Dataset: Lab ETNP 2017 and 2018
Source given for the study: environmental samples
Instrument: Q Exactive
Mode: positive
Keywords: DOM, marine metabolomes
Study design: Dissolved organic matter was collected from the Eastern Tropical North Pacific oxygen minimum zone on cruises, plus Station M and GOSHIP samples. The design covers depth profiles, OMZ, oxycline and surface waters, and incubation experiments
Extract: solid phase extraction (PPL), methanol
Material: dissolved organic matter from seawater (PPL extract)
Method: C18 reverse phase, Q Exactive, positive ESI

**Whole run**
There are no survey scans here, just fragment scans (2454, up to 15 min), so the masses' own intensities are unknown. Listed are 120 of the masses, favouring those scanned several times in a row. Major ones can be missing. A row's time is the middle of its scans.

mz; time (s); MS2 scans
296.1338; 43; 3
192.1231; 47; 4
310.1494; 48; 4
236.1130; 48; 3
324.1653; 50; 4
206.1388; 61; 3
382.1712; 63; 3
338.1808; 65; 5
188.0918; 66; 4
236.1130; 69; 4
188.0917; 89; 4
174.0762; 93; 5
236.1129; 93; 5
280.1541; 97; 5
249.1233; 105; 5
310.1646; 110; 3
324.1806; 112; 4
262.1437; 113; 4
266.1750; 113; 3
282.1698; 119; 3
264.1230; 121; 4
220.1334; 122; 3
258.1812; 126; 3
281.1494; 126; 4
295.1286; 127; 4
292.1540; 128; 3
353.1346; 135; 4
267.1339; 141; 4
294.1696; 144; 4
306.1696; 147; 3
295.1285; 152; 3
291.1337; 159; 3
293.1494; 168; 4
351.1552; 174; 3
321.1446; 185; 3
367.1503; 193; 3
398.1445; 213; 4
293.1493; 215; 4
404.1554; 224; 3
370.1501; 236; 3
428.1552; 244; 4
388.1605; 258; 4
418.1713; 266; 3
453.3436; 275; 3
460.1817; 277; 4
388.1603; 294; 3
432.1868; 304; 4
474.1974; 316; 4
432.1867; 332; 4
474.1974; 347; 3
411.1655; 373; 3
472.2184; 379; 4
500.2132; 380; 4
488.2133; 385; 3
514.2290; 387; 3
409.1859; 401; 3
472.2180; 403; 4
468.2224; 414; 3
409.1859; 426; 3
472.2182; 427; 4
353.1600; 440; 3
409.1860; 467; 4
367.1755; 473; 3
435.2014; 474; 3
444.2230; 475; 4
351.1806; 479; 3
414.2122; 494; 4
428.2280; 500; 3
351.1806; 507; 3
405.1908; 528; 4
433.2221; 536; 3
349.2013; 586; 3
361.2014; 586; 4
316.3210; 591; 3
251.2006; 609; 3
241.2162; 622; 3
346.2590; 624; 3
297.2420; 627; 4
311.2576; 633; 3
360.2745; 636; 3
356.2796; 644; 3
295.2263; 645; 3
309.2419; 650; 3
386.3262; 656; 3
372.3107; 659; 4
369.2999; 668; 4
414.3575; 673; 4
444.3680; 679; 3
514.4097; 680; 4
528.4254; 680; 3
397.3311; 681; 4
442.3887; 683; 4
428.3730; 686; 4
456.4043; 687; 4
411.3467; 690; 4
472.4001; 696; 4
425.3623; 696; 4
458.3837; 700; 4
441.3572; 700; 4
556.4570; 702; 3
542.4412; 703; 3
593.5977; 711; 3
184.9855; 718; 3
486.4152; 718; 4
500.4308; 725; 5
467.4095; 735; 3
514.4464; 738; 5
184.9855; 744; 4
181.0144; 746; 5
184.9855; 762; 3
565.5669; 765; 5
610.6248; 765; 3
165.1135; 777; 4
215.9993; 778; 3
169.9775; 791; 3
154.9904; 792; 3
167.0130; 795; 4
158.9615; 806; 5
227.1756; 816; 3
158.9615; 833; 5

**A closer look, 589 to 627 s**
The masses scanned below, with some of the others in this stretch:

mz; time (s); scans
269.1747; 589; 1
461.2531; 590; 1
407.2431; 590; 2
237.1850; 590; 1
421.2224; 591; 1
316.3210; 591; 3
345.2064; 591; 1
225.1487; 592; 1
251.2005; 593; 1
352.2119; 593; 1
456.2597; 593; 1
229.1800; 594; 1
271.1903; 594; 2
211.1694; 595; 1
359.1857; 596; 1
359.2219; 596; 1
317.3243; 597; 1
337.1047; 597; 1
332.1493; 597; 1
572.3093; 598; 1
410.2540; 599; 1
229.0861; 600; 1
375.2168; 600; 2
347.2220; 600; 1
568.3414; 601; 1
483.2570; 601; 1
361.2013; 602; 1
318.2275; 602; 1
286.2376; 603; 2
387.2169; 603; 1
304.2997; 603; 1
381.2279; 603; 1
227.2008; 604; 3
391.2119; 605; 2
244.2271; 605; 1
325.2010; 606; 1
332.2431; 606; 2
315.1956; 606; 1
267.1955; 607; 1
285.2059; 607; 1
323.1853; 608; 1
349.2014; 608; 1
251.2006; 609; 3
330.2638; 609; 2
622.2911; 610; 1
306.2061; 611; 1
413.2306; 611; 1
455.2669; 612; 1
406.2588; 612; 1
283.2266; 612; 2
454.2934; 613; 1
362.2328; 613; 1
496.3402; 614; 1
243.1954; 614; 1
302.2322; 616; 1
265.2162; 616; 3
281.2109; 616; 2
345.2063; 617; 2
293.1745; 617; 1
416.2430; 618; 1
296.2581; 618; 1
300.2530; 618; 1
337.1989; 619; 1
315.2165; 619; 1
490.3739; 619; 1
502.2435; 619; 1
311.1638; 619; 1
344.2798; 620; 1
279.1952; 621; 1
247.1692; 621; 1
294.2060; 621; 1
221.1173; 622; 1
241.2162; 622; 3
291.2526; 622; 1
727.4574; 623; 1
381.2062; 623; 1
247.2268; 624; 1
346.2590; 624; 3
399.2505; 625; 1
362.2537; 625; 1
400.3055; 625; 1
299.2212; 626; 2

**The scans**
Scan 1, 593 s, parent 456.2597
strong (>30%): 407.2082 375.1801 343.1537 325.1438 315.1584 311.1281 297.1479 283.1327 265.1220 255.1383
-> Ion C23H38NO8+, likely [M+NH4]+ of C23H34O8; structure open.
Annotated peaks:
m/z 325.1438 C20H21O4+
m/z 343.1537 C20H23O5+
m/z 375.1801 C21H27O6+
m/z 407.2082 C22H31O7+

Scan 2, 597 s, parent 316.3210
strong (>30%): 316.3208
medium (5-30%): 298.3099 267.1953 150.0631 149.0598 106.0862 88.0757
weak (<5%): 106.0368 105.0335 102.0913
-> Ion formula C19H42NO2+; adduct and structure open.

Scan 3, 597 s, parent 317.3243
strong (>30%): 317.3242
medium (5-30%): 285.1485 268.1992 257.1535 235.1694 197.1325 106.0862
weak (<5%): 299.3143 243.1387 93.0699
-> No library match. No confident formula. Mass differences fit H2O to 299.3143. Low-mass fragments fit 106.0862 C4H12NO2+, 93.0699 C7H9+.

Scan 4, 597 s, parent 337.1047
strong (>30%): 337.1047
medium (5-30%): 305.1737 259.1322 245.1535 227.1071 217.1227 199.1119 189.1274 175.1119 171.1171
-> Ion formula C18H18NaO5+; adduct and structure open. Class: Benzene and substituted derivatives. Another ion of the same compound would help confirm this.
Annotated peaks:
m/z 171.1171 C13H15+
m/z 175.1119 C12H15O+
m/z 199.1119 C14H15O+
m/z 217.1227 C14H17O2+
m/z 227.1071 C15H15O2+
m/z 337.1047 C18H18NaO5+ precursor

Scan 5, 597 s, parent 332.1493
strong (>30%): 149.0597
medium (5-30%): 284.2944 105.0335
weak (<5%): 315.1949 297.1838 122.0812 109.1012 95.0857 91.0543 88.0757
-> Likely Diethylene glycol dibenzoate, O=C(OCCOCCOC(=O)c1ccccc1)c1ccccc1 (C18H18O5, [M+NH4]+). Class: Benzene and substituted derivatives.
Annotated peaks:
m/z 105.0335 C7H5O+ benzoyl
m/z 149.0597 C9H9O2+ (piece *CCOC(=O)c1ccccc1)
Ranked candidates for C18H18O5 [M+NH4]+:
Diethylene glycol dibenzoate, O=C(OCCOCCOC(=O)c1ccccc1)c1ccccc1 0.89
none of these 0.11

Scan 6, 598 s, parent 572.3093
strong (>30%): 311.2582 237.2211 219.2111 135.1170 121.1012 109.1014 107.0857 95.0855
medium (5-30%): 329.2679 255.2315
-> Probably SQMG 16:1, C25H46O11S, as [M+NH4]+.
Annotated peaks:
m/z 95.0855 C7H11+
m/z 107.0857 C8H11+
m/z 109.1014 C8H13+
m/z 121.1012 C9H13+
m/z 135.1170 C10H15+
m/z 219.2111 C16H27+
m/z 237.2211 C16H29O+
m/z 255.2315 C16H31O2+
m/z 311.2582 C19H35O3+
m/z 329.2679 C19H37O4+

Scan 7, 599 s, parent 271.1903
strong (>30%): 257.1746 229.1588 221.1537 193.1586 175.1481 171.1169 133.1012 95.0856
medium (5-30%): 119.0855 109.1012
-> A weak lead: FA 14:2;O2 methyl ester, C15H26O4, [M+H]+.
Annotated peaks:
m/z 95.0856 C7H11+
m/z 109.1012 C8H13+
m/z 119.0855 C9H11+
m/z 133.1012 C10H13+
m/z 171.1169 C13H15+
m/z 175.1481 C13H19+
m/z 193.1586 C13H21O+ (C2H6O3 lost)
m/z 221.1537 C14H21O2+
m/z 257.1746 C14H25O4+ (CH2 lost)

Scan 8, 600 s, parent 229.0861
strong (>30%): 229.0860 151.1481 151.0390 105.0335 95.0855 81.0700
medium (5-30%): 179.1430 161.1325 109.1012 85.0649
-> Ion C14H13O3+, likely [M+H]+ of C14H12O3; structure open.

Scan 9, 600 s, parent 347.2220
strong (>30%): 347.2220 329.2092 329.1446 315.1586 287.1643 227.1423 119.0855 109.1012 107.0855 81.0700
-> Best ion formula, uncertain: C21H31O4+.
Annotated peaks:
m/z 81.0700 C6H9+
m/z 107.0855 C8H11+
m/z 109.1012 C8H13+
m/z 119.0855 C9H11+
m/z 227.1423 C16H19O+
m/z 287.1643 C18H23O3+ (C3H8O lost)
m/z 329.2092 C21H29O3+ (H2O lost)
m/z 347.2220 C21H31O4+ precursor

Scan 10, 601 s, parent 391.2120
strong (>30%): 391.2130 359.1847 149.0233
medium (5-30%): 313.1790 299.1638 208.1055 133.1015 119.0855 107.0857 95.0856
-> Ion C22H31O6+, likely [M+H]+ of C22H30O6; structure open.
Annotated peaks:
m/z 95.0856 C7H11+
m/z 107.0857 C8H11+
m/z 119.0855 C9H11+
m/z 133.1015 C10H13+
m/z 149.0233 C8H5O3+
m/z 299.1638 C19H23O3+ (C3H8O3 lost)
m/z 313.1790 C20H25O3+ (C2H6O3 lost)
m/z 359.1847 C21H27O5+ (CH4O lost)
m/z 391.2130 C22H31O6+ precursor
Ranked candidates for C22H30O6 [M+H]+:
Neoquassin, COC1=CC(C)C2CC3OC(O)CC4C(C)=C(OC)C(=O)C(C2(C)C1=O)C34C 0.36
COC1=CCC2CC3OC(OC)CC4C(C)=C(OC)C(=O)C(C2(C)C1=O)C34C 0.04
Picrasin D, COC1=CC(C)C2CC3OC(=O)CC4C(C)C5OCOC5C(C2(C)C1=O)C34C 0.03
none of these 0.57

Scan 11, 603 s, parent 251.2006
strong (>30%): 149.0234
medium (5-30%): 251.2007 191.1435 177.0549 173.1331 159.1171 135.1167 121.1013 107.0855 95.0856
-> Ion formula C16H27O2+; adduct and structure open. This scan alone may not settle the call.

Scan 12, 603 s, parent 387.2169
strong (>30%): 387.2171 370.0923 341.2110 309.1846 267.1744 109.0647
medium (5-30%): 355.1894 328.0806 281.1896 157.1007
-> Ion formula C23H31O5+; adduct and structure open.
Annotated peaks:
m/z 109.0647 C7H9O+
m/z 157.1007 C12H13+
m/z 267.1744 C19H23O+
m/z 281.1896 C20H25O+
m/z 309.1846 C21H25O2+ (C2H6O3 lost)
m/z 341.2110 C22H29O3+ (CH2O2 lost)
m/z 355.1894 C22H27O4+ (CH4O lost)
m/z 387.2171 C23H31O5+ precursor

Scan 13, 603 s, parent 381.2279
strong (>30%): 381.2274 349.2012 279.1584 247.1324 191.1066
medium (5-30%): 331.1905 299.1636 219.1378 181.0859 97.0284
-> Ion C21H33O6+, likely [M+H]+ of C21H32O6; structure open.
Annotated peaks:
m/z 97.0284 C5H5O2+
m/z 181.0859 C10H13O3+
m/z 191.1066 C12H15O2+
m/z 219.1378 C14H19O2+
m/z 247.1324 C15H19O3+
m/z 279.1584 C16H23O4+
m/z 299.1636 C19H23O3+
m/z 331.1905 C20H27O4+
m/z 349.2012 C20H29O5+ (CH4O lost)
m/z 381.2274 C21H33O6+ precursor

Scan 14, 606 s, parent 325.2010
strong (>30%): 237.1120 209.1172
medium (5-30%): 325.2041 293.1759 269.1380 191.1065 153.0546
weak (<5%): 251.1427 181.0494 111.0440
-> Ion C18H29O5+, likely [M+H]+ of C18H28O5; structure open.
Annotated peaks:
m/z 111.0440 C6H7O2+
m/z 153.0546 C8H9O3+
m/z 181.0494 C9H9O4+
m/z 191.1065 C12H15O2+
m/z 209.1172 C12H17O3+
m/z 237.1120 C13H17O4+ (C5H12O lost)
m/z 269.1380 C14H21O5+ (C4H8 lost)
m/z 293.1759 C17H25O4+ (CH4O lost)
m/z 325.2041 C18H29O5+ precursor

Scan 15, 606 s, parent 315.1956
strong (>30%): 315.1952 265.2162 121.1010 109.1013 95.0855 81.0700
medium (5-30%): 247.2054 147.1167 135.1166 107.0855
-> Ion formula C20H27O3+; adduct and structure open.
Annotated peaks:
m/z 81.0700 C6H9+
m/z 95.0855 C7H11+
m/z 107.0855 C8H11+
m/z 109.1013 C8H13+
m/z 121.1010 C9H13+
m/z 135.1166 C10H15+
m/z 147.1167 C11H15+
m/z 315.1952 C20H27O3+ precursor

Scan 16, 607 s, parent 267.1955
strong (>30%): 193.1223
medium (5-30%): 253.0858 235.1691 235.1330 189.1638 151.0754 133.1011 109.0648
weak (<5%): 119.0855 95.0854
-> Ion formula C16H27O3+; adduct and structure open. This scan alone may not settle the call.
Annotated peaks:
m/z 95.0854 C7H11+
m/z 109.0648 C7H9O+
m/z 119.0855 C9H11+
m/z 133.1011 C10H13+
m/z 151.0754 C9H11O2+
m/z 189.1638 C14H21+ (C2H6O3 lost)
m/z 193.1223 C12H17O2+ (C4H10O lost)
m/z 235.1691 C15H23O2+ (CH4O lost)
Ranked candidates for C16H26O3 [M+H]+:
COC(=O)C=C(C)CCC=C(C)CCC1OC1(C)C 0.14
3,4-Dimethyl-5-propyl-2-furanheptanoic acid, CCCc1oc(CCCCCCC(=O)O)c(C)c1C 0.04
none of these 0.82

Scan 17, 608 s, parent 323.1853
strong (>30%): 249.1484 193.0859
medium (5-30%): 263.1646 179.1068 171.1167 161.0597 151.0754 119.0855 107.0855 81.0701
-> Ion C18H27O5+, likely [M+H]+ of C18H26O5; structure open.
Annotated peaks:
m/z 81.0701 C6H9+
m/z 107.0855 C8H11+
m/z 119.0855 C9H11+
m/z 151.0754 C9H11O2+
m/z 161.0597 C10H9O2+
m/z 171.1167 C13H15+
m/z 179.1068 C11H15O2+
m/z 193.0859 C11H13O3+
m/z 249.1484 C15H21O3+ (C3H6O2 lost)
m/z 263.1646 C16H23O3+ (C2H4O2 lost)

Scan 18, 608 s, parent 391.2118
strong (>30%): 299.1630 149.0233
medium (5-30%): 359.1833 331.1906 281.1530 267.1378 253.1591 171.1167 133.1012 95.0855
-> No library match. Candidate ion formulas, none certain: C22H31O6+, score 0.83. Assuming C22H31O6+: peaks explained: 359.1833 C21H27O5+, 331.1906 C20H27O4+, 299.1630 C19H23O3+, 281.1530 C19H21O2+, 253.1591 C18H21O+, 171.1167 C13H15+, 149.0233 C8H5O3+, 133.1012 C10H13+, 95.0855 C7H11+. Mass differences fit C2H4O2 to 331.1906.

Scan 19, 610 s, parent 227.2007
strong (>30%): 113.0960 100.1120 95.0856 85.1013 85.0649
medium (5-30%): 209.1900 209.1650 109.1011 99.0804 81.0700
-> Ion C14H27O2+, likely [M+H]+ of C14H26O2; structure open.
Annotated peaks:
m/z 81.0700 C6H9+
m/z 85.0649 C5H9O+
m/z 85.1013 C6H13+
m/z 95.0856 C7H11+
m/z 99.0804 C6H11O+
m/z 109.1011 C8H13+
m/z 113.0960 C7H13O+
m/z 209.1900 C14H25O+ (H2O lost)

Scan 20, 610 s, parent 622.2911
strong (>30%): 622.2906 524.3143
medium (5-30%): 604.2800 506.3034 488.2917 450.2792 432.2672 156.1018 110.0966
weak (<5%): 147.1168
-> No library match. No confident formula. Mass differences fit H2O to 604.2800, H3PO4 to 524.3143. Low-mass fragments fit 147.1168 C11H15+, 110.0966 C7H12N+.

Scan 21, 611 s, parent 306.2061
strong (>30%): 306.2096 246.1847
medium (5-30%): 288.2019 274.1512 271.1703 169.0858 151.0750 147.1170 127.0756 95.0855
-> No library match. Candidate ion formulas, none certain: C18H28NO3+, score 0.74. Assuming C18H28NO3+: assigned ions: 271.1703 C18H23O2+, 246.1847 C16H24NO+, 169.0858 C9H13O3+, 151.0750 C9H11O2+, 147.1170 C11H15+, 127.0756 C7H11O2+, 95.0855 C7H11+. Mass differences fit C2H4O2 to 246.1847.

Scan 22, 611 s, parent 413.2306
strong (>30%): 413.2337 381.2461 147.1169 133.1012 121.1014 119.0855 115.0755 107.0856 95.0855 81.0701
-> Best ion formula, uncertain: C25H33O5+. Another ion of the same compound would help confirm this.
Annotated peaks:
m/z 81.0701 C6H9+
m/z 95.0855 C7H11+
m/z 107.0856 C8H11+
m/z 115.0755 C6H11O2+
m/z 119.0855 C9H11+
m/z 121.1014 C9H13+
m/z 133.1012 C10H13+
m/z 147.1169 C11H15+
m/z 413.2337 C25H33O5+ precursor

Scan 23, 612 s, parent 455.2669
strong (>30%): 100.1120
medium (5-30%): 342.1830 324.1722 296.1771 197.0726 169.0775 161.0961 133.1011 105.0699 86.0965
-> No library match. No confident formula. Low-mass fragments fit 133.1011 C10H13+, 105.0699 C8H9+, 100.1120 C6H14N+, 86.0965 C5H12N+.

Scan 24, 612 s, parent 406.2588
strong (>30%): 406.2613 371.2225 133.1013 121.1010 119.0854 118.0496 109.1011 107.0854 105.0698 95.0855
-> Ion formula C23H36NO5+; adduct and structure open.
Annotated peaks:
m/z 95.0855 C7H11+
m/z 105.0698 C8H9+
m/z 107.0854 C8H11+
m/z 109.1011 C8H13+
m/z 118.0496 C4H8NO3+
m/z 119.0854 C9H11+
m/z 121.1010 C9H13+
m/z 133.1013 C10H13+
m/z 371.2225 C23H31O4+ (H2O + NH3 lost)
m/z 406.2613 C23H36NO5+ precursor

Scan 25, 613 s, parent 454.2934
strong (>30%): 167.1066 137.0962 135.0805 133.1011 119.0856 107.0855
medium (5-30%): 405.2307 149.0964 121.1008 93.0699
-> A weak lead: LPE 16:0, C21H44NO7P, [M+H]+. This scan alone may not settle the call.
Annotated peaks:
m/z 93.0699 C7H9+
m/z 107.0855 C8H11+
m/z 119.0856 C9H11+
m/z 121.1008 C9H13+
m/z 133.1011 C10H13+
m/z 135.0805 C9H11O+
m/z 137.0962 C9H13O+
m/z 149.0964 C10H13O+
m/z 167.1066 C10H15O2+

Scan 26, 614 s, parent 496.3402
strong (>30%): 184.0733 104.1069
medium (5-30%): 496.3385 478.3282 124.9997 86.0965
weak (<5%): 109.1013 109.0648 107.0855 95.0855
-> Fragments are those of a lysophosphatidylcholine. Mass fits LPC 16:0, C24H50NO7P, as [M+H]+.
Annotated peaks:
m/z 86.0965 C5H12N+
m/z 95.0855 C7H11+
m/z 104.1069 C5H14NO+
m/z 107.0855 C8H11+
m/z 124.9997 C2H6O4P+
m/z 184.0733 C5H15NO4P+
m/z 478.3282 C24H49NO6P+ (H2O lost)
m/z 496.3385 C24H51NO7P+ precursor

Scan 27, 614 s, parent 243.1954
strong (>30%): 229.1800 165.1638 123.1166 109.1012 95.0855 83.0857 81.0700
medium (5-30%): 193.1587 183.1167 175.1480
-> Ion C14H27O3+, likely [M+H]+ of C14H26O3; structure open.
Annotated peaks:
m/z 81.0700 C6H9+
m/z 83.0857 C6H11+
m/z 95.0855 C7H11+
m/z 109.1012 C8H13+
m/z 123.1166 C9H15+
m/z 165.1638 C12H21+ (C2H6O3 lost)
m/z 175.1480 C13H19+
m/z 193.1587 C13H21O+
m/z 229.1800 C13H25O3+ (CH2 lost)
Ranked candidates for C14H26O3 [M+H]+:
methyl 8-oxotridecanoate, CCCCCC(=O)CCCCCCC(=O)OC 0.09
methyl 12-oxotridecanoate, COC(=O)CCCCCCCCCCC(C)=O 0.04
methyl 9-oxotridecanoate, CCCCC(=O)CCCCCCCC(=O)OC 0.04
none of these 0.83

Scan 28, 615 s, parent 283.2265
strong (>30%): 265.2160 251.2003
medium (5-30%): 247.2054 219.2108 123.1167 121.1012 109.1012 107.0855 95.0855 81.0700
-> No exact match. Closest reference: FA 18:2;O ([M+H]+ 297.2424), shifted by -14.0157 (-CH2). So [M+H]+ of C17H30O3. Treat the relationship as a lead only.
Annotated peaks:
m/z 81.0700 C6H9+
m/z 95.0855 C7H11+
m/z 107.0855 C8H11+
m/z 109.1012 C8H13+
m/z 121.1012 C9H13+
m/z 123.1167 C9H15+
m/z 219.2108 C16H27+ (CH2O2 + H2O lost)
m/z 247.2054 C17H27O+ (2 H2O lost)
m/z 265.2160 C17H29O2+ (H2O lost)

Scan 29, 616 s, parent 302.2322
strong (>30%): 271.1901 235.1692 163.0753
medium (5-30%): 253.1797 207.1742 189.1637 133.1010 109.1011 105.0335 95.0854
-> Ion formula C16H32NO4+; adduct and structure open.
Annotated peaks:
m/z 95.0854 C7H11+
m/z 105.0335 C7H5O+
m/z 109.1011 C8H13+
m/z 133.1010 C10H13+
m/z 163.0753 C10H11O2+
m/z 189.1637 C14H21+
m/z 207.1742 C14H23O+
m/z 235.1692 C15H23O2+
m/z 253.1797 C15H25O3+
m/z 271.1901 C15H27O4+ (CH5N lost)

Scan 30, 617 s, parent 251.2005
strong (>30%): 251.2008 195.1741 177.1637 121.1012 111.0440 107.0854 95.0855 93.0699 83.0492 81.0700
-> Ion formula C16H27O2+; adduct and structure open.
Annotated peaks:
m/z 81.0700 C6H9+
m/z 83.0492 C5H7O+
m/z 93.0699 C7H9+
m/z 95.0855 C7H11+
m/z 107.0854 C8H11+
m/z 111.0440 C6H7O2+
m/z 121.1012 C9H13+
m/z 177.1637 C13H21+ (C3H6O2 lost)
m/z 195.1741 C13H23O+ (C3H4O lost)
m/z 251.2008 C16H27O2+ precursor

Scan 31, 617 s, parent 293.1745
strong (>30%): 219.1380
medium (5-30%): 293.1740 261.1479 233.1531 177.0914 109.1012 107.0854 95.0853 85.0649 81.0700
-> Ion formula C17H25O4+; adduct and structure open.
Annotated peaks:
m/z 81.0700 C6H9+
m/z 85.0649 C5H9O+
m/z 95.0853 C7H11+
m/z 107.0854 C8H11+
m/z 109.1012 C8H13+
m/z 177.0914 C11H13O2+
m/z 219.1380 C14H19O2+ (C3H6O2 lost)
m/z 233.1531 C15H21O2+ (C2H4O2 lost)
m/z 261.1479 C16H21O3+ (CH4O lost)
m/z 293.1740 C17H25O4+ precursor

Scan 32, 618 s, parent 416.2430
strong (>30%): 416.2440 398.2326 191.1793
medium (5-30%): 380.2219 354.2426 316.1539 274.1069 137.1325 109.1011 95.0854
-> Ion formula C24H34NO5+; adduct and structure open.
Annotated peaks:
m/z 95.0854 C7H11+
m/z 109.1011 C8H13+
m/z 137.1325 C10H17+
m/z 191.1793 C14H23+
m/z 274.1069 C15H16NO4+
m/z 316.1539 C18H22NO4+
m/z 354.2426 C23H32NO2+ (CH2O3 lost)
m/z 380.2219 C24H30NO3+ (2 H2O lost)
m/z 398.2326 C24H32NO4+ (H2O lost)
m/z 416.2440 C24H34NO5+ precursor

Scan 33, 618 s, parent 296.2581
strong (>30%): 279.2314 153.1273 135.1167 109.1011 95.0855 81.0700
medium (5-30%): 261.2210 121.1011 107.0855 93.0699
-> Ion formula C18H34NO2+; adduct and structure open.
Annotated peaks:
m/z 81.0700 C6H9+
m/z 93.0699 C7H9+
m/z 95.0855 C7H11+
m/z 107.0855 C8H11+
m/z 109.1011 C8H13+
m/z 121.1011 C9H13+
m/z 135.1167 C10H15+
m/z 153.1273 C10H17O+
m/z 261.2210 C18H29O+ (H2O + NH3 lost)
m/z 279.2314 C18H31O2+ (NH3 lost)

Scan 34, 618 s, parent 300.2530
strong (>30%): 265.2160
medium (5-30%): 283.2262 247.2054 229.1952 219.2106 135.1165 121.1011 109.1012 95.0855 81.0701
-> Ion C17H34NO3+, likely [M+NH4]+ of C17H30O3; structure open.
Annotated peaks:
m/z 81.0701 C6H9+
m/z 95.0855 C7H11+
m/z 109.1012 C8H13+
m/z 121.1011 C9H13+
m/z 135.1165 C10H15+
m/z 219.2106 C16H27+
m/z 229.1952 C17H25+
m/z 247.2054 C17H27O+ (2 H2O + NH3 lost)
m/z 265.2160 C17H29O2+ (H2O + NH3 lost)
m/z 283.2262 C17H31O3+ (NH3 lost)

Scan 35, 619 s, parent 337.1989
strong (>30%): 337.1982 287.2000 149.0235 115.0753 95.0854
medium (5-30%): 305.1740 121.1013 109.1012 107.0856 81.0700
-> Best ion formula, uncertain: C19H29O5+. Another ion of the same compound would help confirm this.
Annotated peaks:
m/z 81.0700 C6H9+
m/z 95.0854 C7H11+
m/z 107.0856 C8H11+
m/z 109.1012 C8H13+
m/z 115.0753 C6H11O2+
m/z 121.1013 C9H13+
m/z 149.0235 C8H5O3+
m/z 305.1740 C18H25O4+ (CH4O lost)
m/z 337.1982 C19H29O5+ precursor

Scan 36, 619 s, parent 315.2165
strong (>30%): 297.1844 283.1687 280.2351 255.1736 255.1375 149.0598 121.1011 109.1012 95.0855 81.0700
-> Best ion formula, uncertain: C17H31O5+. Another ion of the same compound would help confirm this.
Annotated peaks:
m/z 81.0700 C6H9+
m/z 95.0855 C7H11+
m/z 109.1012 C8H13+
m/z 121.1011 C9H13+
m/z 149.0598 C9H9O2+

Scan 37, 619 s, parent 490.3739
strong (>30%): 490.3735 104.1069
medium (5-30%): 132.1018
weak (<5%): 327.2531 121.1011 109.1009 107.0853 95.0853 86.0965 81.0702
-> [M+H]+ of C26H51NO7; a weak lead is LDGCC 16:0, CCCCCCCCCCCCCCCC(=O)OCC(O)COC(OCC[N+](C)(C)C)C(=O)[O-] or something close to it.
Annotated peaks:
m/z 81.0702 C6H9+
m/z 95.0853 C7H11+
m/z 104.1069 C5H14NO+
m/z 132.1018 C6H14NO2+
m/z 490.3735 C26H52NO7+ precursor

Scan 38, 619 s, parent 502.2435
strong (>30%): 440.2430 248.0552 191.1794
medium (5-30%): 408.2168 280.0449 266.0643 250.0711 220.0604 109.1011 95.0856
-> Ion formula C27H36NO8+; adduct and structure open.
Annotated peaks:
m/z 95.0856 C7H11+
m/z 109.1011 C8H13+
m/z 191.1794 C14H23+
m/z 220.0604 C11H10NO4+
m/z 248.0552 C12H10NO5+
m/z 250.0711 C12H12NO5+
m/z 266.0643 C12H12NO6+
m/z 280.0449 C12H10NO7+
m/z 408.2168 C25H30NO4+ (C2H6O4 lost)
m/z 440.2430 C26H34NO5+ (CH2O3 lost)

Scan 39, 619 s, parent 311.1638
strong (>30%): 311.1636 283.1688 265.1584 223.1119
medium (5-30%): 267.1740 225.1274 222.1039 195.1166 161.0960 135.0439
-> Ion formula C20H23O3+; adduct and structure open.
Annotated peaks:
m/z 135.0439 C8H7O2+
m/z 161.0960 C11H13O+
m/z 195.1166 C15H15+
m/z 222.1039 C16H14O+•
m/z 223.1119 C16H15O+ (C4H8O2 lost)
m/z 225.1274 C16H17O+ (C4H6O2 lost)
m/z 265.1584 C19H21O+ (CH2O2 lost)
m/z 267.1740 C19H23O+ (CO2 lost)
m/z 283.1688 C19H23O2+ (CO lost)
m/z 311.1636 C20H23O3+ precursor

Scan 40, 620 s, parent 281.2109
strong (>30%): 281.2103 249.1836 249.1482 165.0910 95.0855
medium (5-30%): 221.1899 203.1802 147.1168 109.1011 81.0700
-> Ion formula C17H29O3+; adduct and structure open.
Annotated peaks:
m/z 81.0700 C6H9+
m/z 95.0855 C7H11+
m/z 109.1011 C8H13+
m/z 147.1168 C11H15+
m/z 165.0910 C10H13O2+
m/z 203.1802 C15H23+ (C2H6O3 lost)
m/z 221.1899 C15H25O+ (C2H4O2 lost)
m/z 249.1836 C16H25O2+ (CH4O lost)
m/z 281.2103 C17H29O3+ precursor

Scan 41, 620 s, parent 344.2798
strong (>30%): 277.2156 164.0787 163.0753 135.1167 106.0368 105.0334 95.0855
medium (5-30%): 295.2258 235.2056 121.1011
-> Ion C19H38NO4+, likely [M+NH4]+ of C19H34O4; structure open. This scan alone may not settle the call.
Annotated peaks:
m/z 95.0855 C7H11+
m/z 105.0334 C7H5O+
m/z 121.1011 C9H13+
m/z 135.1167 C10H15+
m/z 163.0753 C10H11O2+
m/z 235.2056 C16H27O+
m/z 277.2156 C18H29O2+
m/z 295.2258 C18H31O3+

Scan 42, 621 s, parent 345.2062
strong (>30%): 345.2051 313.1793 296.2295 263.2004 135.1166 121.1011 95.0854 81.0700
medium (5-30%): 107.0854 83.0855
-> Ion formula C21H29O4+; adduct and structure open.
Annotated peaks:
m/z 81.0700 C6H9+
m/z 83.0855 C6H11+
m/z 95.0854 C7H11+
m/z 107.0854 C8H11+
m/z 121.1011 C9H13+
m/z 135.1166 C10H15+
m/z 263.2004 C17H27O2+ (C4H2O2 lost)
m/z 313.1793 C20H25O3+ (CH4O lost)
m/z 345.2051 C21H29O4+ precursor

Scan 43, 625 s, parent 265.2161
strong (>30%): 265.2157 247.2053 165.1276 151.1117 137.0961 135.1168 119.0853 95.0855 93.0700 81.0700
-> Comes out with scan 28, and the two masses fit one molecule, C17H30O3, as [M+H]+ there and [M+H-H2O]+ here. That would make the ion C17H29O2+.
Annotated peaks:
m/z 81.0700 C6H9+
m/z 93.0700 C7H9+
m/z 95.0855 C7H11+
m/z 119.0853 C9H11+
m/z 135.1168 C10H15+
m/z 137.0961 C9H13O+
m/z 151.1117 C10H15O+
m/z 165.1276 C11H17O+
m/z 247.2053 C17H27O+ (H2O lost)
m/z 265.2157 C17H29O2+ precursor

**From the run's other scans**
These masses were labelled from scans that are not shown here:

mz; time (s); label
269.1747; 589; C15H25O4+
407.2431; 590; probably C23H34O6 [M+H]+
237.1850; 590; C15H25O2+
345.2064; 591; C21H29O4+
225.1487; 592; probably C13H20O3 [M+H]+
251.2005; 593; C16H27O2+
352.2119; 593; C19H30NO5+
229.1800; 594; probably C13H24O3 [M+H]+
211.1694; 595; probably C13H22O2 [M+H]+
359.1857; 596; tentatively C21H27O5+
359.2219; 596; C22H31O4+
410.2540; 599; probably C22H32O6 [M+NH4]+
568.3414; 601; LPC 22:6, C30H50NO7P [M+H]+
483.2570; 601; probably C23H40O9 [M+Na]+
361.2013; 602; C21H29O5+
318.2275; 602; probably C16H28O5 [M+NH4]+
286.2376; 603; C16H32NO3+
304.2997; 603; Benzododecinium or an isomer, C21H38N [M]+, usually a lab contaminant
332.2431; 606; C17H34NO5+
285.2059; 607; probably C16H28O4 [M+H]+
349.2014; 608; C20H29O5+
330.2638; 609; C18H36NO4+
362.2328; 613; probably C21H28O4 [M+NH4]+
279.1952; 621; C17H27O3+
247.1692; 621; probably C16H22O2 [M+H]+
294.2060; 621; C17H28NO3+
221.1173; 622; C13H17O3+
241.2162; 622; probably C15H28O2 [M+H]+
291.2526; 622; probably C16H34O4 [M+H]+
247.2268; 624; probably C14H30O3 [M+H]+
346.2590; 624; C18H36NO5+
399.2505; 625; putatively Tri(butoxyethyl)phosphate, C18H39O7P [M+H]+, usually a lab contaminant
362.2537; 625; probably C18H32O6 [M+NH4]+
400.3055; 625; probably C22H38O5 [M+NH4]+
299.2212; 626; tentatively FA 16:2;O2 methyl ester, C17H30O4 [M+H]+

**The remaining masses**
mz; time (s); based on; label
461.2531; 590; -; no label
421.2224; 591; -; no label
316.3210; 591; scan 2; probably C19H42NO2+
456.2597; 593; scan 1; probably C23H34O8 [M+NH4]+
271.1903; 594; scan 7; tentatively FA 14:2;O2 methyl ester, C15H26O4 [M+H]+
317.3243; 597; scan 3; no label
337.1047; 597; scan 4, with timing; probably [M+Na]+ of the molecule that gives 332.1493 (likely Diethylene glycol dibenzoate), usually a lab contaminant
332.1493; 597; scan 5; likely Diethylene glycol dibenzoate, C18H18O5 [M+NH4]+, usually a lab contaminant
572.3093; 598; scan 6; likely SQMG 16:1, C25H46O11S [M+NH4]+
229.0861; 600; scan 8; probably C14H12O3 [M+H]+
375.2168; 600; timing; probably [M+H-H2O]+ of the molecule that gives 410.2540 (C22H32O6)
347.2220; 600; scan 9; tentatively C21H31O4+
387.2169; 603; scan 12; C23H31O5+
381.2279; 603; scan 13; probably C21H32O6 [M+H]+
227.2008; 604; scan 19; probably C14H26O2 [M+H]+
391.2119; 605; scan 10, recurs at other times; probably C22H30O6 [M+H]+ (perhaps background, or a peak's tail)
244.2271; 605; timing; probably [M+NH4]+ of the molecule that gives 227.2008 (C14H26O2)
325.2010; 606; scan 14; probably C18H28O5 [M+H]+
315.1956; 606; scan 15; C20H27O3+
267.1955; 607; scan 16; probably C16H27O3+
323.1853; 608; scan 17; probably C18H26O5 [M+H]+
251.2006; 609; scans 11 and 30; probably C16H27O2+
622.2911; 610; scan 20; no label
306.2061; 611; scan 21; no label
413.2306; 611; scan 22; tentatively C25H33O5+
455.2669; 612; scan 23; no label
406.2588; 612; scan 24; C23H36NO5+
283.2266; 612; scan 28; probably C17H30O3 [M+H]+
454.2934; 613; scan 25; tentatively LPE 16:0, C21H44NO7P [M+H]+
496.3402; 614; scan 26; LPC 16:0, C24H50NO7P [M+H]+
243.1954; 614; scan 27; probably C14H26O3 [M+H]+
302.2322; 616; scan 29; C16H32NO4+
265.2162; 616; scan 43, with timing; probably [M+H-H2O]+ of the molecule that gives 283.2266 (C17H30O3)
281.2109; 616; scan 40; C17H29O3+
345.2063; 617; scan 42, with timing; probably [M+H]+ of the molecule that gives 362.2328 (C21H28O4)
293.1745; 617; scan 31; C17H25O4+
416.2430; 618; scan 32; C24H34NO5+
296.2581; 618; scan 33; C18H34NO2+
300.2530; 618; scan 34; probably C17H30O3 [M+NH4]+
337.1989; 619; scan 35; tentatively C19H29O5+
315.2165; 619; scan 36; tentatively C17H31O5+
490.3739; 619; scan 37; tentatively LDGCC 16:0 or an isomer, C26H51NO7 [M+H]+
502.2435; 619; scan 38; C27H36NO8+
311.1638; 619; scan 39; C20H23O3+
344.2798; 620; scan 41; probably C19H34O4 [M+NH4]+
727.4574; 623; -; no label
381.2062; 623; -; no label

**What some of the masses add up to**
- At 597 s, 2 masses probably come from one molecule, likely Diethylene glycol dibenzoate (C18H18O5), usually a lab contaminant: 332.1493 [M+NH4]+ and 337.1047 [M+Na]+.
- At 599 s, 2 masses probably come from one molecule, C22H32O6: 410.2540 [M+NH4]+ and 375.2168 [M+H-H2O]+.
- At 604 s, 2 masses probably come from one molecule, C14H26O2: 227.2008 [M+H]+ and 244.2271 [M+NH4]+.
- At 612 s, 2 masses probably come from one molecule, C17H30O3: 283.2266 [M+H]+ and 265.2162 [M+H-H2O]+.
- At 613 s, 2 masses probably come from one molecule, C21H28O4: 362.2328 [M+NH4]+ and 345.2063 [M+H]+.